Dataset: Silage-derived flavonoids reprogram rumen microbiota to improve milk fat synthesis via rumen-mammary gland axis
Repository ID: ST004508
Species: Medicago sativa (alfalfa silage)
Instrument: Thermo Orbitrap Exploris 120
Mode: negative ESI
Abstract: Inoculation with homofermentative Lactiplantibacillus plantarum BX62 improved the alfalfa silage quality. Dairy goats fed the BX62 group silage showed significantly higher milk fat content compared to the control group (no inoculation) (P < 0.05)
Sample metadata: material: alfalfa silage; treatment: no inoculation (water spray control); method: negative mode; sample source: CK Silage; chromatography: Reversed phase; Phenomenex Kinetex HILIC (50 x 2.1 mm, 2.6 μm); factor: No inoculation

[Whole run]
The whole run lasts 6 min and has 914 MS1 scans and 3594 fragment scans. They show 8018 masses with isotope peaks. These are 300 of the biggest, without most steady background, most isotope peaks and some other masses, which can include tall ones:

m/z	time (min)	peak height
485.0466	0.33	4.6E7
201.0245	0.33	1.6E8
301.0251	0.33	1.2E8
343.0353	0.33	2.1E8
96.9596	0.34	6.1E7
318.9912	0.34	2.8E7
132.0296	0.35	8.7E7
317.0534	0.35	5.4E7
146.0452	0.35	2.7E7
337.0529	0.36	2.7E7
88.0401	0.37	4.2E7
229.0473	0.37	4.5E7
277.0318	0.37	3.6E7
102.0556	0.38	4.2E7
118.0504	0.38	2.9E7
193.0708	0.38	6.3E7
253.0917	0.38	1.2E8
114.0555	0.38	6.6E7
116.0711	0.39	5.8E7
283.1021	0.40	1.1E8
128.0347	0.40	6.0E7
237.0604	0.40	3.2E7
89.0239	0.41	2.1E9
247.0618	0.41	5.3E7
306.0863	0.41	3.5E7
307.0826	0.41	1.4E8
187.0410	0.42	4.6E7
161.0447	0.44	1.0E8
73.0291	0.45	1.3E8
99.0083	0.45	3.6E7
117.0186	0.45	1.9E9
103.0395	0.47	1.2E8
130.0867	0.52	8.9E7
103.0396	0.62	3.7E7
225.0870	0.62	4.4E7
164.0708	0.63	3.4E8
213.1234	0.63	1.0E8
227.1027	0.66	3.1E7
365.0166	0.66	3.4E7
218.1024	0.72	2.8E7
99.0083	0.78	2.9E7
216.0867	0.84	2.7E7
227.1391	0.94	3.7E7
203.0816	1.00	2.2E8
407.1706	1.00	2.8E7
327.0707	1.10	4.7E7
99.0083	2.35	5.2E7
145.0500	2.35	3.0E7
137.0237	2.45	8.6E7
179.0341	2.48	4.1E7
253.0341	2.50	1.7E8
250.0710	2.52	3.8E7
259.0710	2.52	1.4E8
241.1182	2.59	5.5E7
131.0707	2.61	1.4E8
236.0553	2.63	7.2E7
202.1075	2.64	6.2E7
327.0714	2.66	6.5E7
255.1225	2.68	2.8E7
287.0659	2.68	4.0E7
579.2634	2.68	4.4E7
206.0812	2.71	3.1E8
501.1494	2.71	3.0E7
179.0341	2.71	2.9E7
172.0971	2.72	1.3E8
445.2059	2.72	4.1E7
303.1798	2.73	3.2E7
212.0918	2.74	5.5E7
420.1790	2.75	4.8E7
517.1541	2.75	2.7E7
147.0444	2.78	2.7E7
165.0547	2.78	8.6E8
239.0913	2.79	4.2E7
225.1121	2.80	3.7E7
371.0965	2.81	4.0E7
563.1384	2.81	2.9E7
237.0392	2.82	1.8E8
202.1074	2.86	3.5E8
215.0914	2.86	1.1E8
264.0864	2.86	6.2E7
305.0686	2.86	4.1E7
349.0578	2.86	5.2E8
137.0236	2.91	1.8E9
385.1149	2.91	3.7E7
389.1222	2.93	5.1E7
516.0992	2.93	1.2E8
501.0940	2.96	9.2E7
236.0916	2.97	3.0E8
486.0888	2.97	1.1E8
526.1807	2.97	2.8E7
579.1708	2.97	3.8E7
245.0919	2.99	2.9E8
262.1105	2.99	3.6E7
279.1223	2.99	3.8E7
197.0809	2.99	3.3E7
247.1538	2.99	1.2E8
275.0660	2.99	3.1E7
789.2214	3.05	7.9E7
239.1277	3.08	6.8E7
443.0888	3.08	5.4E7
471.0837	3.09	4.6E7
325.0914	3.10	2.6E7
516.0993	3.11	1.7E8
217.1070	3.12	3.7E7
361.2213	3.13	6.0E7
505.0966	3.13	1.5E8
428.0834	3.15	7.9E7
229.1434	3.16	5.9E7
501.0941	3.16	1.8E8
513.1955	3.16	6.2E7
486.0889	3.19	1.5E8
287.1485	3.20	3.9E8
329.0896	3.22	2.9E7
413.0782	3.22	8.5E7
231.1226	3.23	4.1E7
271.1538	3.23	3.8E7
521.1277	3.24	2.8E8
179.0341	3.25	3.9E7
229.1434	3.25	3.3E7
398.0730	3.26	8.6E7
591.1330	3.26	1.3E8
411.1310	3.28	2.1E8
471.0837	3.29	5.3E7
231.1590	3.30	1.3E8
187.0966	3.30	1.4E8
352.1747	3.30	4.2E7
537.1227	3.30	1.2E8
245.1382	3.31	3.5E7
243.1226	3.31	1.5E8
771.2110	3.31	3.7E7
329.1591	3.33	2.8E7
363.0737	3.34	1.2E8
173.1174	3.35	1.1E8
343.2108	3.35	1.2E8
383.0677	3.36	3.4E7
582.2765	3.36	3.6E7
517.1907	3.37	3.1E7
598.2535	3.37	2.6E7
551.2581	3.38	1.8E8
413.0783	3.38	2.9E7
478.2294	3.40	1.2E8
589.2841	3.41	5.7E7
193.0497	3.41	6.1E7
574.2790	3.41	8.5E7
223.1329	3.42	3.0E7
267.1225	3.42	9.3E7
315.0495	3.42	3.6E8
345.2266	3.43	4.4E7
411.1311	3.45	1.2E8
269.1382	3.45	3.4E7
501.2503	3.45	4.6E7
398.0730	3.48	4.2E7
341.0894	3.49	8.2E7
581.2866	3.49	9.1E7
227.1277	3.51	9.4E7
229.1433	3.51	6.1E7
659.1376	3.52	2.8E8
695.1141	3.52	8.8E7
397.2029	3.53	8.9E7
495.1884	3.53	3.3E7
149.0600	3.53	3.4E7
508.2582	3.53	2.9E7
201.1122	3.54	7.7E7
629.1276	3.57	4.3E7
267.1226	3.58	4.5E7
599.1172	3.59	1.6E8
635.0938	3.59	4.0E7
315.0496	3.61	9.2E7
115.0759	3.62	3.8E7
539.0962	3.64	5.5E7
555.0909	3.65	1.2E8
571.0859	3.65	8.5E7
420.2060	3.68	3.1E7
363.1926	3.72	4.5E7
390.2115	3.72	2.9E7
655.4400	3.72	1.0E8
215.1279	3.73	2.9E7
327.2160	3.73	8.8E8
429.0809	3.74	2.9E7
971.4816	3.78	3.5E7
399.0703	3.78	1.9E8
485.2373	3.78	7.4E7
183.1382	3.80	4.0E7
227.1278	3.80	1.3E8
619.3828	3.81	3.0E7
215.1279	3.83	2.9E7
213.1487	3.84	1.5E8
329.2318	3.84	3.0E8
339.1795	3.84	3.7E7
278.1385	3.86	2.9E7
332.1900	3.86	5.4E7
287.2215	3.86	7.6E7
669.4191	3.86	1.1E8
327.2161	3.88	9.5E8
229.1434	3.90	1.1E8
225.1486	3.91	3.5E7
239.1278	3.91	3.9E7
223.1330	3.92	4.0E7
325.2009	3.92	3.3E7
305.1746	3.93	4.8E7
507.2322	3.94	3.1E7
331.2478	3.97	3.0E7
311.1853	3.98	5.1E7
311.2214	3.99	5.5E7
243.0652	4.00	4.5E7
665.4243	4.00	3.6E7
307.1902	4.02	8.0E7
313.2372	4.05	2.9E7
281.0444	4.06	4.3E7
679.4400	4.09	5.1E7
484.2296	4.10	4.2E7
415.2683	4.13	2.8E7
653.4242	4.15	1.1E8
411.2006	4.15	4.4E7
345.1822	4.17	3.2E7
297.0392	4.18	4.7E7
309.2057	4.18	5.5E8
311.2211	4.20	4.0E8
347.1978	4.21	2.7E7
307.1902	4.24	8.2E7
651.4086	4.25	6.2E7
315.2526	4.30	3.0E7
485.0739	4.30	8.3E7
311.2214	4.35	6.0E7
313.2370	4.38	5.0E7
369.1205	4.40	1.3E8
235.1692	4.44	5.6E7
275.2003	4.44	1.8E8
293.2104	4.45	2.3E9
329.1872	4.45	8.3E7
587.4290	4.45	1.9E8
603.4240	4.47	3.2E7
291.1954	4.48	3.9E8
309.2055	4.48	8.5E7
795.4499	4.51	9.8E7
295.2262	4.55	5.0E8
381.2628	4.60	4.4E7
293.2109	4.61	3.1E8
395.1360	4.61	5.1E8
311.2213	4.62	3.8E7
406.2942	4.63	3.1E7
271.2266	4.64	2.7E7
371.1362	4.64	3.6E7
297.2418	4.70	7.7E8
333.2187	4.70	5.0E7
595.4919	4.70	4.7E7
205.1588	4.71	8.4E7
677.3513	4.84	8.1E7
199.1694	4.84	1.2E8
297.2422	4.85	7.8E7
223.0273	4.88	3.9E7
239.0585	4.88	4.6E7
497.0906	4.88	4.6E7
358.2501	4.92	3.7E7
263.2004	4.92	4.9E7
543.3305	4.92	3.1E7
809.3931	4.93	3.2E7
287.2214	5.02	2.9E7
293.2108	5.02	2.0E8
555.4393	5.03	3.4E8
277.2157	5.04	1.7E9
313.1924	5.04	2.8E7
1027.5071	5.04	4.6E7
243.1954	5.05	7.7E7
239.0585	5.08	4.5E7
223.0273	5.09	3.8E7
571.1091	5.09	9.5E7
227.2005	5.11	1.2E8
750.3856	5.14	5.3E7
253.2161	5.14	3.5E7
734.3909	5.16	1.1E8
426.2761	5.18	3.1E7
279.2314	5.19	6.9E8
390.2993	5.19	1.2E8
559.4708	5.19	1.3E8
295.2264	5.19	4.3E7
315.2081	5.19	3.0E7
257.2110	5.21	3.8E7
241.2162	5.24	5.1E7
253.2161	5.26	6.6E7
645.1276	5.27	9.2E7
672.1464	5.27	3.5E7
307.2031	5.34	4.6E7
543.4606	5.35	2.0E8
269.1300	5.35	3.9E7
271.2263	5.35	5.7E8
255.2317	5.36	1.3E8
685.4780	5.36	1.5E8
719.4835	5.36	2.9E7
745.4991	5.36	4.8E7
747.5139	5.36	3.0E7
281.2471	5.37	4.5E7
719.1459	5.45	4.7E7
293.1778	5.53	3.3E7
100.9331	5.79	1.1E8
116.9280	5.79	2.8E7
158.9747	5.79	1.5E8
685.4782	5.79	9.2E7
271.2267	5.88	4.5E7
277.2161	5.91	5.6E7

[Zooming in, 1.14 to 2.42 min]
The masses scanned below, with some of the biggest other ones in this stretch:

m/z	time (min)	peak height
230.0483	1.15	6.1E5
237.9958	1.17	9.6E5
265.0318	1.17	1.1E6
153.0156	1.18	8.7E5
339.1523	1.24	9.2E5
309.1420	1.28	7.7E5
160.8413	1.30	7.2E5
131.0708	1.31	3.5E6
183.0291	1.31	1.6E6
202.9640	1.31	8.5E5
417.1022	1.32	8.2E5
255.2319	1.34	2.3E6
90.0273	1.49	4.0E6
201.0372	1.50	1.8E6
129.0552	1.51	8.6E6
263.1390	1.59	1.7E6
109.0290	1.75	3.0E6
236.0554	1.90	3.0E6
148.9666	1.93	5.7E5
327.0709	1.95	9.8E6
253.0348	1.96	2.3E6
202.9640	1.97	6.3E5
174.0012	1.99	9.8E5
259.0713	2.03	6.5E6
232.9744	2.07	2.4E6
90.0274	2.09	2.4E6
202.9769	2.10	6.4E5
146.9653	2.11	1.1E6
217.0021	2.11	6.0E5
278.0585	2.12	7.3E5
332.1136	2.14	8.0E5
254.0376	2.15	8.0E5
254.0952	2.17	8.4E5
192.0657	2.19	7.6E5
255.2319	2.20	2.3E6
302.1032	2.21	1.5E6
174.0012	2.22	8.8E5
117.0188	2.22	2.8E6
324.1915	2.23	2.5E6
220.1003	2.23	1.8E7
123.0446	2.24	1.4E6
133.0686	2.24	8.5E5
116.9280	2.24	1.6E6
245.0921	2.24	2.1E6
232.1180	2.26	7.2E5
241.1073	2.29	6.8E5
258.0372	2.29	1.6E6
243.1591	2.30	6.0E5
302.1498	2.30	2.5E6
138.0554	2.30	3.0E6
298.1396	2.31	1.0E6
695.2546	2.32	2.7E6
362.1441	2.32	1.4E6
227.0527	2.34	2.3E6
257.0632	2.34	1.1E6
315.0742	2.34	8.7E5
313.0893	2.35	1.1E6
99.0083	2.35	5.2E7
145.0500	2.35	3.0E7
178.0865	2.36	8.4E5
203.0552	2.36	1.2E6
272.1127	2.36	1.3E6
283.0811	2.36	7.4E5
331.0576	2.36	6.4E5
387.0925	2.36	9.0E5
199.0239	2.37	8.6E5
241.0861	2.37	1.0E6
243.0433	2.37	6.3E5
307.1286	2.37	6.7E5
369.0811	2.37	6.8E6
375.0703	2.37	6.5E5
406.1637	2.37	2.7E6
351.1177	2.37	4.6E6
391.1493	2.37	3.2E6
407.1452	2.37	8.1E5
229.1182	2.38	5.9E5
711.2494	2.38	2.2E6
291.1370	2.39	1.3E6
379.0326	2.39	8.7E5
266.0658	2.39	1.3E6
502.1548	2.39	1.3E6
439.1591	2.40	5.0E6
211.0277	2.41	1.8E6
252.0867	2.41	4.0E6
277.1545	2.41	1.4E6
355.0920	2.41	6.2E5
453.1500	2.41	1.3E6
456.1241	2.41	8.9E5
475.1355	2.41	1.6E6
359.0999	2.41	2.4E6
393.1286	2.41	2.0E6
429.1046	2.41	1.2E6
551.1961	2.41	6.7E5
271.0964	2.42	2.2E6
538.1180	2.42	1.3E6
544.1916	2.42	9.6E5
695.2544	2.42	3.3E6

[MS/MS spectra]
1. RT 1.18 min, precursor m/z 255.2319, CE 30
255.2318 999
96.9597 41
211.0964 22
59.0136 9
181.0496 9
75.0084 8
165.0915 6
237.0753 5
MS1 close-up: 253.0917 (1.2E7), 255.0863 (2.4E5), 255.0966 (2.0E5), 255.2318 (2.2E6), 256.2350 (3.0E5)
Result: Ion C16H31O2-, likely [M-H]- of C16H32O2; structure open.

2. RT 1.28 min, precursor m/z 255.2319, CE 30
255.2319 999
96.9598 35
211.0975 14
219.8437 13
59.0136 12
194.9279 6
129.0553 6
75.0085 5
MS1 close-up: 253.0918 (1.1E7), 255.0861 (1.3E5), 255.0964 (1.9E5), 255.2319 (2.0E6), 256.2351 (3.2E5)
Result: Ion C16H31O2-, likely [M-H]- of C16H32O2; structure open.

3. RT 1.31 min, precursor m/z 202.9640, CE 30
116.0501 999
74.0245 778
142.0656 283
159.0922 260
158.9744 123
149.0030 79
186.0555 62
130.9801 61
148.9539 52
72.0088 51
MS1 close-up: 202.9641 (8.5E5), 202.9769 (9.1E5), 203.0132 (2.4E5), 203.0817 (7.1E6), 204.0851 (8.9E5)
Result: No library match. No formula scored well. The spectrum may be mixed.

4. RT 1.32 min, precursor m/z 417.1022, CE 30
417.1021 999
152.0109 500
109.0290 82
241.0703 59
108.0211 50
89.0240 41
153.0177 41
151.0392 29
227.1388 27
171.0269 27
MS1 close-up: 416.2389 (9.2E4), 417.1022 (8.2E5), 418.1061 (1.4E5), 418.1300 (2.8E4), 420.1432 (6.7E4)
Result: Tentatively O=C(O)c1cc(OC2OCC(O)C(O)C2OC2OCC(O)(CO)C2O)ccc1O or a related isomer (C17H22O12, [M-H]-). Confidence 0.51. Likely class: Organooxygen compounds.
Peak formulas, by exact mass: 89.0240: C3H5O3-; 109.0290: C6H5O2-; 151.0392: C8H7O3-; 152.0109: C7H4O4-•; 241.0703: C11H13O6-; 417.1021: C17H21O12- (precursor)
Possible structures for C17H22O12 [M-H]- (probability): O=C(O)c1cc(OC2OCC(O)C(O)C2OC2OCC(O)(CO)C2O)ccc1O (0.30); something else (0.70)

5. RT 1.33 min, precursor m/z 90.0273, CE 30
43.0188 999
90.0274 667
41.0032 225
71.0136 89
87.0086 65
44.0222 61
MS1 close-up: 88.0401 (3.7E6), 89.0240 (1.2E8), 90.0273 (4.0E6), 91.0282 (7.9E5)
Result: Composition C3H5O3-; not identified further. The selected precursor is its M+1 isotope peak. Confidence 0.98.

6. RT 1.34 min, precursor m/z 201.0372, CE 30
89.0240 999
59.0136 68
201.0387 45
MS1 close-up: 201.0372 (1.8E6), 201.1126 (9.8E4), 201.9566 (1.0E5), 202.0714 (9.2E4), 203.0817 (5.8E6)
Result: Ion C6H10NaO6-, likely [M+Na-2H]- of C6H12O6; structure open. This ion alone may not settle the call. Confidence 0.74.
Peak formulas, by exact mass: 59.0136: C2H3O2-; 89.0240: C3H5O3-; 201.0387: C6H10NaO6- (precursor)

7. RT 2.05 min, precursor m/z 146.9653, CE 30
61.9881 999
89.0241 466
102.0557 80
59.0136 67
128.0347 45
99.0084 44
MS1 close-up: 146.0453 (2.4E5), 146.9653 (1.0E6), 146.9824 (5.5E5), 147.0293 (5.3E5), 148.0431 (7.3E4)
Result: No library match. No formula scored well. The spectrum may be mixed.

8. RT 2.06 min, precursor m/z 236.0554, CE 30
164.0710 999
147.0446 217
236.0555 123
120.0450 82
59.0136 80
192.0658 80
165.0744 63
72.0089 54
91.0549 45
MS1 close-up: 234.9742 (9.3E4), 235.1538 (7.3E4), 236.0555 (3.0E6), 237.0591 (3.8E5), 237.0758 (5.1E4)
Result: Tentatively N-(carboxycarbonyl)-phenylalanine, O=C(O)C(=O)NC(Cc1ccccc1)C(=O)O (C11H11NO5, [M-H]-). Confidence 0.69. Likely class: Carboxylic acids and derivatives.
Peak formulas, by exact mass: 59.0136: C2H3O2-; 72.0089: C2H2NO2-; 91.0549: C7H7-; 120.0450: C7H6NO-; 147.0446: C9H7O2-; 164.0710: C9H10NO2-; 192.0658: C10H10NO3-; 236.0555: C11H10NO5- (precursor)
Possible structures for C11H11NO5 [M-H]- (probability): N-(carboxycarbonyl)-phenylalanine, O=C(O)C(=O)NC(Cc1ccccc1)C(=O)O (0.69); something else (0.31)

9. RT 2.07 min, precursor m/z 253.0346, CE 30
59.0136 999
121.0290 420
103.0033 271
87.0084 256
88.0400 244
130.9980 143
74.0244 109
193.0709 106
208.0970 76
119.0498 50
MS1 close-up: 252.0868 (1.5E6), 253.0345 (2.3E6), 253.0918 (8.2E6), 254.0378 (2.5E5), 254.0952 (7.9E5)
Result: Tentatively Benzoyl meso-tartaric acid, O=C(OC(C(=O)O)C(O)C(=O)O)c1ccccc1 (C11H10O7, [M-H]-). Confidence 0.60. Likely class: Benzene and substituted derivatives. This scan alone may not settle the call. The spectrum may be mixed.
Peak formulas, by exact mass: 59.0136: C2H3O2-; 87.0084: C3H3O3-; 103.0033: C3H3O4-; 119.0498: C8H7O-; 121.0290: C7H5O2-; 130.9980: C4H3O5-
Possible structures for C11H10O7 [M-H]- (probability): Benzoyl meso-tartaric acid, O=C(OC(C(=O)O)C(O)C(=O)O)c1ccccc1 (0.60); 4-benzoyloxy-2,3-dihydroxy-4-oxobutanoic acid, O=C(OC(=O)C(O)C(O)C(=O)O)c1ccccc1 (0.07); something else (0.33)

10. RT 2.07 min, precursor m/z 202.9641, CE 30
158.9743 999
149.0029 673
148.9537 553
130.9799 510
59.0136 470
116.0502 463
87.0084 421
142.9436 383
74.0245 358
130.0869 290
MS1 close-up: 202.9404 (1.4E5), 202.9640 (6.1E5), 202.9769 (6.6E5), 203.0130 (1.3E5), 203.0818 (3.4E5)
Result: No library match. No formula scored well. Losses from the precursor: CO2 to 158.9743, C2H4O2 to 142.9436. The spectrum may be mixed.

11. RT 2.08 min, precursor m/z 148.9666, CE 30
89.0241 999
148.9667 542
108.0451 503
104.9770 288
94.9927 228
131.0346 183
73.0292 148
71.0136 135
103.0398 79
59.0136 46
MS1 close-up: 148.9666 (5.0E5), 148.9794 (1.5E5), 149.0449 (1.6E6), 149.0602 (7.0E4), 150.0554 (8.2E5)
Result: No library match. No formula scored well. The spectrum may be mixed.

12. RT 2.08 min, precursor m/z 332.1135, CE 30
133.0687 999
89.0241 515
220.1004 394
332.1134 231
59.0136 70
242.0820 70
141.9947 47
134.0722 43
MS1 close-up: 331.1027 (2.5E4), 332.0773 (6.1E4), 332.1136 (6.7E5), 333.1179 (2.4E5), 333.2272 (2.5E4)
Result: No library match. No formula scored well. Fragments with one fitting formula: 89.0241 C3H5O3-, 59.0136 C2H3O2-.

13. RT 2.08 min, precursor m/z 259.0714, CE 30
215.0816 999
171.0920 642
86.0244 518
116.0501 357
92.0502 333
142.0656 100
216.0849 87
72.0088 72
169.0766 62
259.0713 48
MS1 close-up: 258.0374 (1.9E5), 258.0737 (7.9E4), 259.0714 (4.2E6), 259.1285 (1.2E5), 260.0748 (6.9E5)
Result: Tentatively O=C(O)C1Cc2c([nH]c3ccccc23)C(C(=O)O)N1 (C13H12N2O4, [M-H]-). Confidence 0.64. Likely class: Harmala alkaloids.
Peak formulas, by exact mass: 72.0088: C2H2NO2-; 86.0244: C3H4NO2-; 92.0502: C6H6N-; 116.0501: C8H6N-; 142.0656: C10H8N-; 169.0766: C11H9N2-; 171.0920: C11H11N2-; 215.0816: C12H11N2O2-; 259.0713: C13H11N2O4- (precursor)
Possible structures for C13H12N2O4 [M-H]- (probability): O=C(O)C1Cc2c([nH]c3ccccc23)C(C(=O)O)N1 (0.64); something else (0.36)

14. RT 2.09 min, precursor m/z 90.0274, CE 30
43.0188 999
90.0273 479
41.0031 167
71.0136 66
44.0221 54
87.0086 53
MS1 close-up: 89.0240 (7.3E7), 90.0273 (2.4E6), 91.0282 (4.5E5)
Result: Composition C3H5O3-; not identified further. The selected precursor is its M+1 isotope peak. Confidence 0.98.

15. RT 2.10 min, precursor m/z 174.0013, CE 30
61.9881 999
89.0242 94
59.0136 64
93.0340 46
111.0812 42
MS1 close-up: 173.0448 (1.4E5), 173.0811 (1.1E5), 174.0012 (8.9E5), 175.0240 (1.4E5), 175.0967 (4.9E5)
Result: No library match. No formula scored well.

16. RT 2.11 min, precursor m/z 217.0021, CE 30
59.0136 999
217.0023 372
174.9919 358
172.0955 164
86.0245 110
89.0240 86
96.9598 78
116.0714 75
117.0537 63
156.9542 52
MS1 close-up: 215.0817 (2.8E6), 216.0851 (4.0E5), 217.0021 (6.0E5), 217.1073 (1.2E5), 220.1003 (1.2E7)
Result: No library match. Tentative formulas, best first: C5H5N4O4S- 0.18; C4H11O6P2- 0.14. Losses from the precursor: C2H2O to 174.9919. Fragments with one fitting formula: 89.0240 C3H5O3-, 86.0245 C3H4NO2-, 59.0136 C2H3O2-.

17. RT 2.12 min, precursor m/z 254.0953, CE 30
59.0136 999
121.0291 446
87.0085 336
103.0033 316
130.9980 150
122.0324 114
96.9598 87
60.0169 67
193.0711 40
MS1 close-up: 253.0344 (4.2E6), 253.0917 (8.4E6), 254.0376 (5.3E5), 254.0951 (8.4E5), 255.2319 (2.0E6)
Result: Composition C9H17O8-; not identified further. The selected precursor is its M+1 isotope peak. Confidence 0.98.

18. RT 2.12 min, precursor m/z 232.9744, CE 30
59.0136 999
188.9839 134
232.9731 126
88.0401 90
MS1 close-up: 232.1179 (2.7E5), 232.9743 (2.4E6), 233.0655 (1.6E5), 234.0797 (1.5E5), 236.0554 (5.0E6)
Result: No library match. Tentative formulas, best first: C7H5O7S- 0.31. Losses from the precursor: CO2 to 188.9839. Fragments with one fitting formula: 59.0136 C2H3O2-.

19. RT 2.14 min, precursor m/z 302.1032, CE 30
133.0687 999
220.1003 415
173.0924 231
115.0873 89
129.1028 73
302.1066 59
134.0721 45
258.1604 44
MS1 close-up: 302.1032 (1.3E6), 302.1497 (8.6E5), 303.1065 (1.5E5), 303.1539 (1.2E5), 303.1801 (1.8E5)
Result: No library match. No formula scored well. Fragments with one fitting formula: 173.0924 C7H13N2O3-, 129.1028 C6H13N2O-, 115.0873 C5H11N2O-.

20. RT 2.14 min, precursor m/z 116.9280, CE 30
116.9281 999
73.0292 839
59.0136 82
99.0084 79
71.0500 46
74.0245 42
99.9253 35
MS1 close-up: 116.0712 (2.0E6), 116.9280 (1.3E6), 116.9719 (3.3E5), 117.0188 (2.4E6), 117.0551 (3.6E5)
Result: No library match. No formula scored well. The spectrum may be mixed.

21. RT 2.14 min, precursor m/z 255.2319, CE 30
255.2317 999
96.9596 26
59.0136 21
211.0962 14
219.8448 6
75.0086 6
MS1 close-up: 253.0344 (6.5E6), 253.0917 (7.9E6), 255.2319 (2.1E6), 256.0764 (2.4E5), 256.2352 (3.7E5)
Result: Composition C16H31O2-; not identified further.

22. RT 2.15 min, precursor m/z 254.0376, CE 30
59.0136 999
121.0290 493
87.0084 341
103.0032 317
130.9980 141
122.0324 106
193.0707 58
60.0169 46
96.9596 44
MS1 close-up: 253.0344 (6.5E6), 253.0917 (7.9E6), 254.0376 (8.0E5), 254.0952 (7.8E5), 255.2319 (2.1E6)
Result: Tentatively Benzoyl meso-tartaric acid, O=C(OC(C(=O)O)C(O)C(=O)O)c1ccccc1 (C11H10O7, [M-H]-). Confidence 0.61. Likely class: Benzene and substituted derivatives. The selected precursor is its M+1 isotope peak. The spectrum may be mixed.

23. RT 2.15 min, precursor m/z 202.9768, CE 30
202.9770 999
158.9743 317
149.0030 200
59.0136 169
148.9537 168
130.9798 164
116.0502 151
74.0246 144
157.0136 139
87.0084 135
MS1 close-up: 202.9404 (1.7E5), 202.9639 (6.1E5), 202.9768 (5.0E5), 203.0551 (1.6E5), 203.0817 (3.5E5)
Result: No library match. No formula scored well. Fragments with one fitting formula: 87.0084 C3H3O3-, 59.0136 C2H3O2-. The spectrum may be mixed.

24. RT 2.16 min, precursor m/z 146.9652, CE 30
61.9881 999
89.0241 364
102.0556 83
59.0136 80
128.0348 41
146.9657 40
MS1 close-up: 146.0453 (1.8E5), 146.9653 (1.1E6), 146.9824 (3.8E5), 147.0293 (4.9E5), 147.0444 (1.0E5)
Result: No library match. No formula scored well.

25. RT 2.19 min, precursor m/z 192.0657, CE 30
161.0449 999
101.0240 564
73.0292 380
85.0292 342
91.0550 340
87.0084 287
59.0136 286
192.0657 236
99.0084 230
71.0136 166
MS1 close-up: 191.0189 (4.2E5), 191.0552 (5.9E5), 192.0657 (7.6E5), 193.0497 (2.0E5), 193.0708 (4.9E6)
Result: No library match. No formula scored well. Fragments with one fitting formula: 101.0240 C4H5O3-, 99.0084 C4H3O3-, 91.0550 C7H7-, 87.0084 C3H3O3-, 85.0292 C4H5O2-, 73.0292 C3H5O2-, 71.0136 C3H3O2-, 59.0136 C2H3O2-.

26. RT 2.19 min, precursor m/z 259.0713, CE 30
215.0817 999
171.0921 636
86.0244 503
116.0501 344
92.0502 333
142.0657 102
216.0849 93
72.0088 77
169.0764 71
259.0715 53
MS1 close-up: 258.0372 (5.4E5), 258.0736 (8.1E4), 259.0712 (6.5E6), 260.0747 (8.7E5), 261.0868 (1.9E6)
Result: Tentatively O=C(O)C1Cc2c([nH]c3ccccc23)C(C(=O)O)N1 (C13H12N2O4, [M-H]-). Confidence 0.64. Likely class: Harmala alkaloids.
Peak formulas, by exact mass: 72.0088: C2H2NO2-; 86.0244: C3H4NO2-; 92.0502: C6H6N-; 116.0501: C8H6N-; 142.0657: C10H8N-; 169.0764: C11H9N2-; 171.0921: C11H11N2-; 215.0817: C12H11N2O2-; 259.0715: C13H11N2O4- (precursor)
Possible structures for C13H12N2O4 [M-H]- (probability): O=C(O)C1Cc2c([nH]c3ccccc23)C(C(=O)O)N1 (0.64); something else (0.36)

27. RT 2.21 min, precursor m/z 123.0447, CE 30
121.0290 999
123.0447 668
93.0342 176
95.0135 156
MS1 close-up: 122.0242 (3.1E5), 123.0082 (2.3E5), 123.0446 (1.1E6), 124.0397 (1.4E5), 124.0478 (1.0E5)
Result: Ion C7H7O2-, likely [M-H]- of C7H8O2; structure open.

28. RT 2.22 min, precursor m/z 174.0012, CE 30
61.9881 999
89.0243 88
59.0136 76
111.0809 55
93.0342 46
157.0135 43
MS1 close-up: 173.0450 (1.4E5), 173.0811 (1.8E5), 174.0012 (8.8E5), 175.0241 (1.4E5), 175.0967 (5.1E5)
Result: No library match. No formula scored well.

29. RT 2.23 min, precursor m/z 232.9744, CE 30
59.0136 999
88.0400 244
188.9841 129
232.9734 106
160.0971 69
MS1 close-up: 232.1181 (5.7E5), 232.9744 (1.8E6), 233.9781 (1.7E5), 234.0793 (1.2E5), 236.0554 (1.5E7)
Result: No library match. Tentative formulas, best first: C7H5O7S- 0.43. Losses from the precursor: CO2 to 188.9841. Fragments with one fitting formula: 59.0136 C2H3O2-.

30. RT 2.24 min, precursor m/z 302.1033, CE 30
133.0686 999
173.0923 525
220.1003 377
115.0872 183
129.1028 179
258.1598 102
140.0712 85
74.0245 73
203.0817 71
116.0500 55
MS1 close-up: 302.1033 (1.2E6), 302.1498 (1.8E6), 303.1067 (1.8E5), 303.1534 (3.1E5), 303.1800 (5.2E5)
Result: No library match. No formula scored well. Fragments with one fitting formula: 173.0923 C7H13N2O3-, 140.0712 C7H10NO2-, 129.1028 C6H13N2O-, 116.0500 C8H6N-, 115.0872 C5H11N2O-, 74.0245 C2H4NO2-. The spectrum may be mixed.

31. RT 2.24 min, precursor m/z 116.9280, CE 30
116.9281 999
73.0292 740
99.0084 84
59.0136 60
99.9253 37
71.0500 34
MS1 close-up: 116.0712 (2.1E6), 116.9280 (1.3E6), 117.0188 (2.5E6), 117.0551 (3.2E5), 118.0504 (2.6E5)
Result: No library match. No formula scored well. The spectrum may be mixed.

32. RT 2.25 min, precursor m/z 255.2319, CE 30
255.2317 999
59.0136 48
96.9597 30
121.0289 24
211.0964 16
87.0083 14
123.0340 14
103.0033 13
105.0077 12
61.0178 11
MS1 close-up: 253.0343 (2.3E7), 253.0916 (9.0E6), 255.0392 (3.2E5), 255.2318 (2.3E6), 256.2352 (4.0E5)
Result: Ion C16H31O2-, likely [M-H]- of C16H32O2; structure open.

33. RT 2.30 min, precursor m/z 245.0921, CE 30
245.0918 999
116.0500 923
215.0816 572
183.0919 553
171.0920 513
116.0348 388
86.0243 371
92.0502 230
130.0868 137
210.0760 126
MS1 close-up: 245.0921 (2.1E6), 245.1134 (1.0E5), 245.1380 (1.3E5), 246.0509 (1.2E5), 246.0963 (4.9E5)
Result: Ion C13H13N2O3-, likely [M-H]- of C13H14N2O3; structure open. Confidence 1.00.
Peak formulas, by exact mass: 86.0243: C3H4NO2-; 92.0502: C6H6N-; 116.0348: C4H6NO3-; 116.0500: C8H6N-; 171.0920: C11H11N2-; 183.0919: C12H11N2-; 215.0816: C12H11N2O2-; 245.0918: C13H13N2O3- (precursor)
Possible structures for C13H14N2O3 [M-H]- (probability): O=C(O)C1Cc2c([nH]c3ccccc23)C(CO)N1 (0.38); O=C(O)C(Cc1c[nH]c2ccccc12)N=CCO (0.06); something else (0.56)

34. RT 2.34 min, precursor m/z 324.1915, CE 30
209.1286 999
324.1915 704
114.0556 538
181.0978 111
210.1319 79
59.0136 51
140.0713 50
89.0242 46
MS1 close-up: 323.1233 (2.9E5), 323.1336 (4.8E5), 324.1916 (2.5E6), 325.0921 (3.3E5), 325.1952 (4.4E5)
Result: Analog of Val-pro-pro (CC(C)C(N)C(=O)N1CCCC1C(=O)N1CCCC1C(=O)O); mass difference +14.0157, +CH2. Ion C16H26N3O4-, neutral C16H27N3O4. Suggests one more CH2 (methylated form or homolog). The link is tentative.
Peak formulas, by exact mass: 114.0556: C5H8NO2-; 140.0713: C7H10NO2-; 181.0978: C9H13N2O2-; 209.1286: C11H17N2O2-; 324.1915: C16H26N3O4- (precursor)

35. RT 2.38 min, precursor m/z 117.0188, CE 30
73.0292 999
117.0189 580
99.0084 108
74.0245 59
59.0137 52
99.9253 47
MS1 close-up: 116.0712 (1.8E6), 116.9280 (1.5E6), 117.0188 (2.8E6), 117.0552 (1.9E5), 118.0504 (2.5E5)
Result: Composition C4H5O4-; not identified further. Confidence 1.00.
Peak formulas, by exact mass: 59.0137: C2H3O2-; 73.0292: C3H5O2-; 99.0084: C4H3O3-; 117.0189: C4H5O4- (precursor)

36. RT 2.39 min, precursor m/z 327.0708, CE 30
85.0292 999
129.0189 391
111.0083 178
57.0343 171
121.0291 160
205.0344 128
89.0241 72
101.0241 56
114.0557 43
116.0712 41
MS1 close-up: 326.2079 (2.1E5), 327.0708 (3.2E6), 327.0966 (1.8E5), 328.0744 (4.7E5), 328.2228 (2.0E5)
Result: Ion C14H15O9-, likely [M-H]- of C14H16O9; structure open. Confidence 0.98.
Peak formulas, by exact mass: 57.0343: C3H5O-; 85.0292: C4H5O2-; 89.0241: C3H5O3-; 101.0241: C4H5O3-; 111.0083: C5H3O3-; 121.0291: C7H5O2-; 129.0189: C5H5O4-; 205.0344: C7H9O7-

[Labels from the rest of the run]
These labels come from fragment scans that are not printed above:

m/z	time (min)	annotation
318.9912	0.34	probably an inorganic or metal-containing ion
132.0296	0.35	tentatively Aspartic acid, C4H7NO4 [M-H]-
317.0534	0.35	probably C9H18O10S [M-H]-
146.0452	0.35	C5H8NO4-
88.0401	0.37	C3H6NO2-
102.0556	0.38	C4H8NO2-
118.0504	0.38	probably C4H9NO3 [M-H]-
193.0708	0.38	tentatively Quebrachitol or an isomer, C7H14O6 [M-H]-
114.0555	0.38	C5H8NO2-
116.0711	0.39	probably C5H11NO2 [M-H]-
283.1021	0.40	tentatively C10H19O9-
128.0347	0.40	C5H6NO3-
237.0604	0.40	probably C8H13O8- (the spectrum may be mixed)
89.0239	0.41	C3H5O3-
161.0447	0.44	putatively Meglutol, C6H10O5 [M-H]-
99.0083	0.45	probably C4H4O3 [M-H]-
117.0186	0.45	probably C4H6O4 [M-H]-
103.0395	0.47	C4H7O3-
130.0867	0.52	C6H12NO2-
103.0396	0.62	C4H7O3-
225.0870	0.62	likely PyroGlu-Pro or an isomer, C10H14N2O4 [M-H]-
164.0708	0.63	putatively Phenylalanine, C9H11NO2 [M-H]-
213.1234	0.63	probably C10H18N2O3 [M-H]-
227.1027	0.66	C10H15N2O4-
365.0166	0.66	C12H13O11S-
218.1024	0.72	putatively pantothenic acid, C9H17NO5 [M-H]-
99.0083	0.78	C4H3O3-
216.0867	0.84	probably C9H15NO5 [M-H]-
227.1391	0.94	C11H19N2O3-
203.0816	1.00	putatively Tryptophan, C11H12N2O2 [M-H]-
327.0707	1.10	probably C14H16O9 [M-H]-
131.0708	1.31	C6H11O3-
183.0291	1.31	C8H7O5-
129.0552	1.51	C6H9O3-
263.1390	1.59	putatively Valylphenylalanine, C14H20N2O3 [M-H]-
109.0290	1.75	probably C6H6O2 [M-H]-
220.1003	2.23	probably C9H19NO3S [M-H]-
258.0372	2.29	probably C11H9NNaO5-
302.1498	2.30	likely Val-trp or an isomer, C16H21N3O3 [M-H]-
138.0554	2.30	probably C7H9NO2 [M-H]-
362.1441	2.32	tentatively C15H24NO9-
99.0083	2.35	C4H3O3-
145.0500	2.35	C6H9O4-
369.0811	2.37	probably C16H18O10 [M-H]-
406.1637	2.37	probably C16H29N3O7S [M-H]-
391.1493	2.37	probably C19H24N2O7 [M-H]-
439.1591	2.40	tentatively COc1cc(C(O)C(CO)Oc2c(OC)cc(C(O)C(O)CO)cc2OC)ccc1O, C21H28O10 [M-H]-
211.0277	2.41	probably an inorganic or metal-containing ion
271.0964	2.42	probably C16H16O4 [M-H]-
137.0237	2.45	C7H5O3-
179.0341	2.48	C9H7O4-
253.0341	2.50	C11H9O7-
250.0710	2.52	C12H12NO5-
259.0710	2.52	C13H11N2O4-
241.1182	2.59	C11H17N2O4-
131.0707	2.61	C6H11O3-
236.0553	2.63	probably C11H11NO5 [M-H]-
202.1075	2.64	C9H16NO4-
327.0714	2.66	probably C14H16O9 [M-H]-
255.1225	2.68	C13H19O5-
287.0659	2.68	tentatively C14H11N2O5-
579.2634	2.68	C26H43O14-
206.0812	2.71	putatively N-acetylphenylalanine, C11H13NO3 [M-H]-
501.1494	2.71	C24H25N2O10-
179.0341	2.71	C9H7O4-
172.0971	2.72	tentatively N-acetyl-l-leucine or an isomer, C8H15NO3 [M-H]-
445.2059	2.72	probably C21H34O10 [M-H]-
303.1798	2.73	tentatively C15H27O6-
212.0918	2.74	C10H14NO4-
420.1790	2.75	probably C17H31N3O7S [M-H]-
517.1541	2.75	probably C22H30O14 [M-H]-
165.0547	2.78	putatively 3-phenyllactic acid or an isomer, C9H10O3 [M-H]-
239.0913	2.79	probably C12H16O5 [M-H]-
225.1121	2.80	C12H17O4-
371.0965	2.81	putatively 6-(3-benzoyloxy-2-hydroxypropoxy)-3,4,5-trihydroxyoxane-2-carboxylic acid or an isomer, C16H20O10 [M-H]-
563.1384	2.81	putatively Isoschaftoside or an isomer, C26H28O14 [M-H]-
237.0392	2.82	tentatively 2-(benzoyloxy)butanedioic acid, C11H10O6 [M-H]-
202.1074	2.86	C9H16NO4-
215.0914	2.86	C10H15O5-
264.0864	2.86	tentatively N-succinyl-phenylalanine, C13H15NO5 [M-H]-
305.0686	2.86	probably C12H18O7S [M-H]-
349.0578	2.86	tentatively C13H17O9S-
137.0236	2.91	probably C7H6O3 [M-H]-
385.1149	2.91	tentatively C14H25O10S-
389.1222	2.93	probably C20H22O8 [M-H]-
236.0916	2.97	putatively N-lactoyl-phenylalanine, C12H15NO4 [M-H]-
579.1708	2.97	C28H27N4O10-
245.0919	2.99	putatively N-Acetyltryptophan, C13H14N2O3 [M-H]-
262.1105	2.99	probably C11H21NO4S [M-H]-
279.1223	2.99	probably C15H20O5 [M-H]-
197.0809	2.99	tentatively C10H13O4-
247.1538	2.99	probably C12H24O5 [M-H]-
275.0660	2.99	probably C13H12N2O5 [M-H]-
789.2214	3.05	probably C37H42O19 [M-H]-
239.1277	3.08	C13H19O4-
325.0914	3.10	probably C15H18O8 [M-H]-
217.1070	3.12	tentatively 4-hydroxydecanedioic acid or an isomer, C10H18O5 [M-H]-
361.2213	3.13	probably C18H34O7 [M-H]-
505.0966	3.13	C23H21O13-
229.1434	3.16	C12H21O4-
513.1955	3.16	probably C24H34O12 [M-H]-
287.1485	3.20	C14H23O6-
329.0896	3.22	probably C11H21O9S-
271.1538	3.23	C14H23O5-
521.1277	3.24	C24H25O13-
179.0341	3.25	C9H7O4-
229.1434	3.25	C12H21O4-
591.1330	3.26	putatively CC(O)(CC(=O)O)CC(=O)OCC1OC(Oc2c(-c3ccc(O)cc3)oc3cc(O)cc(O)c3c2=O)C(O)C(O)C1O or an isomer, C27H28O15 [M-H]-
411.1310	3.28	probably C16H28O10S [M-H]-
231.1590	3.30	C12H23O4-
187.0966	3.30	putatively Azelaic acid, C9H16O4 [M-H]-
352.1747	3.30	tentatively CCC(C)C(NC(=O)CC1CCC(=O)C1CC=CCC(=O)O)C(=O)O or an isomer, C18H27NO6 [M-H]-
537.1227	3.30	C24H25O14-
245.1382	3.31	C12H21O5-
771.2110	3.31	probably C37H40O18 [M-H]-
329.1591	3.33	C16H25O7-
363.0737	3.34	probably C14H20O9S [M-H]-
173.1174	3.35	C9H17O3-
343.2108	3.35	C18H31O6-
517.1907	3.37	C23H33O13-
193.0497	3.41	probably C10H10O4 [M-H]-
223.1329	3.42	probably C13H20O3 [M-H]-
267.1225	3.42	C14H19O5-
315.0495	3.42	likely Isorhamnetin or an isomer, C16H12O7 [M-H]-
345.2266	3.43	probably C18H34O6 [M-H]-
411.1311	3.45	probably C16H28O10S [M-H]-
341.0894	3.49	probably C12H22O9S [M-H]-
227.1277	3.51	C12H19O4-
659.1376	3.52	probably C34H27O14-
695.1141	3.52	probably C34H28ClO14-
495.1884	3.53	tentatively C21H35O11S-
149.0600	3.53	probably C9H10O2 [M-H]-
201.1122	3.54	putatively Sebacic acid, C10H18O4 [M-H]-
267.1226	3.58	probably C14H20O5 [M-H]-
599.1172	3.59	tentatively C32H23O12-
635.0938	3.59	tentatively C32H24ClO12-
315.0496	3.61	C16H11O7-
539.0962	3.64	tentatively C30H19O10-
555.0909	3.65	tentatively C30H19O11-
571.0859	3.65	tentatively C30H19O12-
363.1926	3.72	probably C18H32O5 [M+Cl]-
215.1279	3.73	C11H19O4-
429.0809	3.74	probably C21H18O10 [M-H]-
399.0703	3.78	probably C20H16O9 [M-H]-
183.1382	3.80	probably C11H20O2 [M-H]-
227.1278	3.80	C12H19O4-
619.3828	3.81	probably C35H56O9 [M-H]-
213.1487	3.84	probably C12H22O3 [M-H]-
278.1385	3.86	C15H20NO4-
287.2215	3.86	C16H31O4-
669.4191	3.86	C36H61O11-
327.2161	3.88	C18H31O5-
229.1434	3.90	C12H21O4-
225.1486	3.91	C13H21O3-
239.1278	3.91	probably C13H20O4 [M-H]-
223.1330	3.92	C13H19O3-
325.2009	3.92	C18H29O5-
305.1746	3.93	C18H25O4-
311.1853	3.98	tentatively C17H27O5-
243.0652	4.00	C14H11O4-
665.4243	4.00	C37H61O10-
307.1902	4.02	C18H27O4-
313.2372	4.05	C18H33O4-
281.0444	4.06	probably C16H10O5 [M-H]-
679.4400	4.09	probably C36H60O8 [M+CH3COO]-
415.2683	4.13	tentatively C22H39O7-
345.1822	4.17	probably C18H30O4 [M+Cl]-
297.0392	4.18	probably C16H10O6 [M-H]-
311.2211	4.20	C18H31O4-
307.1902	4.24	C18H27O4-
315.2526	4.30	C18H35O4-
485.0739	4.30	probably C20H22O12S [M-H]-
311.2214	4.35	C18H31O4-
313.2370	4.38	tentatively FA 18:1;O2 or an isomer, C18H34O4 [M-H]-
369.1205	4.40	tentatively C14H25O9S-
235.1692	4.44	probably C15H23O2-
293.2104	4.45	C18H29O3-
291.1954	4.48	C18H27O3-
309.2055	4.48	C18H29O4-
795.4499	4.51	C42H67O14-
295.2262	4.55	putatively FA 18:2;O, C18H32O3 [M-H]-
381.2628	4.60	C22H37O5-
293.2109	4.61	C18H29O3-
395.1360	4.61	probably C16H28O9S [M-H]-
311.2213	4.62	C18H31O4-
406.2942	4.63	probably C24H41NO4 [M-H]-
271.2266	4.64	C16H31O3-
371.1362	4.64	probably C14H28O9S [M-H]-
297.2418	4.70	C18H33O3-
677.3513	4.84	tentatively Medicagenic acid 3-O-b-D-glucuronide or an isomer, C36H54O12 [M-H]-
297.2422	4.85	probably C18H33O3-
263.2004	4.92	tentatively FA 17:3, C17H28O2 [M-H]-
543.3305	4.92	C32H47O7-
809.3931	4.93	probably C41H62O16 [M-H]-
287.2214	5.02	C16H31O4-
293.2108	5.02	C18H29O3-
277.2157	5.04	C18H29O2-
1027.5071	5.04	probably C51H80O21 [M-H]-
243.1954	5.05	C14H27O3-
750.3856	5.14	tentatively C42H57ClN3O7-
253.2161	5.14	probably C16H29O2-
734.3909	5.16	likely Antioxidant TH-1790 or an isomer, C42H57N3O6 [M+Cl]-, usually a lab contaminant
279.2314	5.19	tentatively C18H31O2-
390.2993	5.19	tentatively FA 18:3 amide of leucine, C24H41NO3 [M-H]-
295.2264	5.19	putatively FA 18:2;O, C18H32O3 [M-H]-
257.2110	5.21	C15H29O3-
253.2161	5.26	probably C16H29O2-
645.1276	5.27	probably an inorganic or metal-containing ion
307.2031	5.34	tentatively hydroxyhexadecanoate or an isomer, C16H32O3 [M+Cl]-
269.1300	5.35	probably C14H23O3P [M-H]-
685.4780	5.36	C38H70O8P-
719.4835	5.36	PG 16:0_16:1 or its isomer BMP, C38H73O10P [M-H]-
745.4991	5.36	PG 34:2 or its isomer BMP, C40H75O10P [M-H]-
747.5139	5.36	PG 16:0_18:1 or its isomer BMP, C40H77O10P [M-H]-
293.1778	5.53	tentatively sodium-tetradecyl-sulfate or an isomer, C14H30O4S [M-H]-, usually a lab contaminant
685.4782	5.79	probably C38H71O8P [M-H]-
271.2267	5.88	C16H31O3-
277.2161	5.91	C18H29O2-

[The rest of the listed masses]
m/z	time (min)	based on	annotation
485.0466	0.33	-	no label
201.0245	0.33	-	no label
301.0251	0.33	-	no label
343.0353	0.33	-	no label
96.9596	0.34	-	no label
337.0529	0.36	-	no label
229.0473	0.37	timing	probably [M+Cl]- of the molecule that gives 193.0708 (tentatively Quebrachitol or an isomer)
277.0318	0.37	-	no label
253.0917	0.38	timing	probably [M+CH3COO]- of the molecule that gives 193.0708 (tentatively Quebrachitol or an isomer)
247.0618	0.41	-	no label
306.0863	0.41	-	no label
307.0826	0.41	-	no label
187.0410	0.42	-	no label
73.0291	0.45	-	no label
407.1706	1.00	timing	probably [2M-H]- of the molecule that gives 203.0816 (putatively Tryptophan)
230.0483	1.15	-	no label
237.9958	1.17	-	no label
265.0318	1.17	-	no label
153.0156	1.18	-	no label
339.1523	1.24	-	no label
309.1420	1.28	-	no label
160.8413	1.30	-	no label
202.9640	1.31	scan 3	no label
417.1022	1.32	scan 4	tentatively O=C(O)c1cc(OC2OCC(O)C(O)C2OC2OCC(O)(CO)C2O)ccc1O or an isomer, C17H22O12 [M-H]-
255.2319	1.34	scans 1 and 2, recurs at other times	probably C16H32O2 [M-H]- (perhaps background, or a peak's tail)
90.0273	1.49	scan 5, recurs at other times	perhaps an isotope peak of C3H5O3- (perhaps background, or a peak's tail)
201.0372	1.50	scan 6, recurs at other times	probably C6H12O6 [M+Na-2H]- (perhaps background, or a peak's tail)
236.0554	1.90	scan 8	tentatively N-(carboxycarbonyl)-phenylalanine, C11H11NO5 [M-H]-
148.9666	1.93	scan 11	no label
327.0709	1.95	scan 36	probably C14H16O9 [M-H]-
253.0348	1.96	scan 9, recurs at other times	tentatively Benzoyl meso-tartaric acid, C11H10O7 [M-H]- (the spectrum may be mixed) (perhaps background, or a peak's tail)
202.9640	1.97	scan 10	no label
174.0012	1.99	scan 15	no label
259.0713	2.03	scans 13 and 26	tentatively O=C(O)C1Cc2c([nH]c3ccccc23)C(C(=O)O)N1, C13H12N2O4 [M-H]-
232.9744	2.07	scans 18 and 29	no label
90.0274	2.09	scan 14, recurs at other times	perhaps an isotope peak of C3H5O3- (perhaps background, or a peak's tail)
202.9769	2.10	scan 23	no label
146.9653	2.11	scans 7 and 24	no label
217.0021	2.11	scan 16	no label
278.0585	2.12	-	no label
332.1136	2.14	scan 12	no label
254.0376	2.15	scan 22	perhaps an isotope peak of C11H9O7-
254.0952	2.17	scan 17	perhaps an isotope peak of C9H17O8-
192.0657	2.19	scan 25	no label
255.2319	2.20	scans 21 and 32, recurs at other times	probably C16H32O2 [M-H]- (perhaps background, or a peak's tail)
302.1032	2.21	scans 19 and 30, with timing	probably [M-H+CH3COONa]- of the molecule that gives 220.1003 (C9H19NO3S)
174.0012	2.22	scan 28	no label
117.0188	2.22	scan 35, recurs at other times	C4H5O4- (perhaps background, or a peak's tail)
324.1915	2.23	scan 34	C16H26N3O4-
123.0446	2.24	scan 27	probably C7H8O2 [M-H]-
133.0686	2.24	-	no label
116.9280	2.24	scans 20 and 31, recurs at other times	no label (perhaps background, or a peak's tail)
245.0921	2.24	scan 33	probably C13H14N2O3 [M-H]-
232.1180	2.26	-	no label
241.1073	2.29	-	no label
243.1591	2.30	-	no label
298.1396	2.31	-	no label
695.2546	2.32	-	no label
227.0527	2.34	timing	probably [M-H+CH3COONa]- of the molecule that gives 145.0500 (C6H10O4)
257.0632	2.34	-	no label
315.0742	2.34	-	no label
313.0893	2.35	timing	probably [2M+Na-2H]- of the molecule that gives 145.0500 (C6H10O4)
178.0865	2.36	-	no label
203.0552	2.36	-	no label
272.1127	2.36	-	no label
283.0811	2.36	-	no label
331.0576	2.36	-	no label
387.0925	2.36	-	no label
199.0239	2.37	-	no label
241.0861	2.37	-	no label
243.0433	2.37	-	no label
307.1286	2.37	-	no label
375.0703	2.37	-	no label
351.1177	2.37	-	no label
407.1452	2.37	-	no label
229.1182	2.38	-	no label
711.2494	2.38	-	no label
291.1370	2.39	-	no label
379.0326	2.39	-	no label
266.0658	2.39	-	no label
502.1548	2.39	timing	probably [M+NO3]- of the molecule that gives 439.1591 (C21H28O10)
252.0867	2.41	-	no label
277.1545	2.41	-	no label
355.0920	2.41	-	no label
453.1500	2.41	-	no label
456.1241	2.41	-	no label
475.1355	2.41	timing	probably [M+Cl]- of the molecule that gives 439.1591 (C21H28O10)
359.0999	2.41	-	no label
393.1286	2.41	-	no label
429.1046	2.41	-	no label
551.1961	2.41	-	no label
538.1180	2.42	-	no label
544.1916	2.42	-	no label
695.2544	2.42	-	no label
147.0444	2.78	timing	probably [M-H-H2O]- of the molecule that gives 165.0547 (putatively 3-phenyllactic acid or an isomer)
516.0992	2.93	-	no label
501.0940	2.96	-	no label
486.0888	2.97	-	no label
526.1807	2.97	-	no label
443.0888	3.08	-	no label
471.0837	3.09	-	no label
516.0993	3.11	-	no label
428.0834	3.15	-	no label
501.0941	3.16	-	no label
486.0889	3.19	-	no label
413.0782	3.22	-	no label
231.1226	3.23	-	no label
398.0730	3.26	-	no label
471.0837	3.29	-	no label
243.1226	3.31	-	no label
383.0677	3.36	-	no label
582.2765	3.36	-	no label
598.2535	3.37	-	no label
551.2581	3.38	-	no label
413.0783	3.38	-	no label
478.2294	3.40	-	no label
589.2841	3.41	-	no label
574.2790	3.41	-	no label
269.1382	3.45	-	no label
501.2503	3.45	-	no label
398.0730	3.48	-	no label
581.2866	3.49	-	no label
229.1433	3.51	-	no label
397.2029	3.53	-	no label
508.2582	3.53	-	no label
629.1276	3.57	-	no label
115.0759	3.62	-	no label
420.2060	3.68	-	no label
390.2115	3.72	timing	probably [M+NO3]- of the molecule that gives 363.1926 (C18H32O5)
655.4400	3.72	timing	probably [2M-H]- of the molecule that gives 363.1926 (C18H32O5)
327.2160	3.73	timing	probably [M-H]- of the molecule that gives 363.1926 (C18H32O5)
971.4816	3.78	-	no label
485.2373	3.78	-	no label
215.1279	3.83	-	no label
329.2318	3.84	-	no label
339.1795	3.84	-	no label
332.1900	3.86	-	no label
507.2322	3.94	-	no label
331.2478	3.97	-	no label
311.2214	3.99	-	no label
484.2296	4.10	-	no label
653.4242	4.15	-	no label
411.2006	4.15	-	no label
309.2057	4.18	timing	probably [M-H]- of the molecule that gives 345.1822 (C18H30O4)
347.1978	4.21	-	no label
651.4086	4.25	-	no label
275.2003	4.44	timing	probably [M-H-H2O]- of the molecule that gives 293.2104 (C18H30O3)
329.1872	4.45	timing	probably [M+Cl]- of the molecule that gives 293.2104 (C18H30O3)
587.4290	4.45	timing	probably [2M-H]- of the molecule that gives 293.2104 (C18H30O3)
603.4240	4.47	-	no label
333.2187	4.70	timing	probably [M+Cl]- of the molecule that gives 297.2418 (C18H34O3)
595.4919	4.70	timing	probably [2M-H]- of the molecule that gives 297.2418 (C18H34O3)
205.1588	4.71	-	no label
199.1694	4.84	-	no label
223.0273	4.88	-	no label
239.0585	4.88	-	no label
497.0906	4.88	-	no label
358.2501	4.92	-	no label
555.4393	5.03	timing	probably [2M-H]- of the molecule that gives 277.2157 (C18H30O2)
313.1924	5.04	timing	probably [M+Cl]- of the molecule that gives 277.2157 (C18H30O2)
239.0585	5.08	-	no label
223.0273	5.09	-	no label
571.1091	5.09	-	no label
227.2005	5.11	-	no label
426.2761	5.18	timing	probably [M+Cl]- of the molecule that gives 390.2993 (tentatively FA 18:3 amide of leucine)
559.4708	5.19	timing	probably [2M-H]- of the molecule that gives 279.2314 (tentatively C18H32O2)
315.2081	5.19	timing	probably [M+Cl]- of the molecule that gives 279.2314 (tentatively C18H32O2)
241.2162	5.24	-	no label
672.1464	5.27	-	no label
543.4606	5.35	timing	probably [2M-H]- of the molecule that gives 307.2031 (tentatively hydroxyhexadecanoate or an isomer)
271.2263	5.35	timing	probably [M-H]- of the molecule that gives 307.2031 (tentatively hydroxyhexadecanoate or an isomer)
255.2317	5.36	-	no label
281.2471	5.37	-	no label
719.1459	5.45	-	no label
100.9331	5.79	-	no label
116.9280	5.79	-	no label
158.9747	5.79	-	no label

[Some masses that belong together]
- At 0.38 min, 3 masses probably come from one molecule, tentatively Quebrachitol or an isomer (C7H14O6): 193.0708 [M-H]-, 253.0917 [M+CH3COO]- and 229.0473 [M+Cl]-.
- At 1.00 min, 2 masses probably come from one molecule, putatively Tryptophan (C11H12N2O2): 203.0816 [M-H]- and 407.1706 [2M-H]-.
- At 2.23 min, 2 masses probably come from one molecule, C9H19NO3S: 220.1003 [M-H]- and 302.1032 [M-H+CH3COONa]-.
- At 2.35 min, 3 masses probably come from one molecule, C6H10O4: 145.0500 [M-H]-, 227.0527 [M-H+CH3COONa]- and 313.0893 [2M+Na-2H]-.
- At 2.40 min, 3 masses probably come from one molecule, tentatively COc1cc(C(O)C(CO)Oc2c(OC)cc(C(O)C(O)CO)cc2OC)ccc1O (C21H28O10): 439.1591 [M-H]-, 475.1355 [M+Cl]- and 502.1548 [M+NO3]-.
- At 2.78 min, 2 masses probably come from one molecule, putatively 3-phenyllactic acid or an isomer (C9H10O3): 165.0547 [M-H]- and 147.0444 [M-H-H2O]-.
- At 3.72 min, 4 masses probably come from one molecule, C18H32O5: 363.1926 [M+Cl]-, 327.2160 [M-H]-, 390.2115 [M+NO3]- and 655.4400 [2M-H]-.
- At 4.17 min, 2 masses probably come from one molecule, C18H30O4: 345.1822 [M+Cl]- and 309.2057 [M-H]-.
- At 4.45 min, 4 masses probably come from one molecule, C18H30O3: 293.2104 [M-H]-, 329.1872 [M+Cl]-, 275.2003 [M-H-H2O]- and 587.4290 [2M-H]-.
- At 4.70 min, 3 masses probably come from one molecule, C18H34O3: 297.2418 [M-H]-, 333.2187 [M+Cl]- and 595.4919 [2M-H]-.
- At 5.04 min, 3 masses probably come from one molecule, C18H30O2: 277.2157 [M-H]-, 313.1924 [M+Cl]- and 555.4393 [2M-H]-.
- At 5.19 min, 2 masses probably come from one molecule, tentatively FA 18:3 amide of leucine (C24H41NO3): 390.2993 [M-H]- and 426.2761 [M+Cl]-.
- At 5.19 min, 3 masses probably come from one molecule, C18H32O2: 279.2314 [M-H]-, 315.2081 [M+Cl]- and 559.4708 [2M-H]-.
- At 5.34 min, 3 masses probably come from one molecule, tentatively hydroxyhexadecanoate or an isomer (C16H32O3): 307.2031 [M+Cl]-, 271.2263 [M-H]- and 543.4606 [2M-H]-.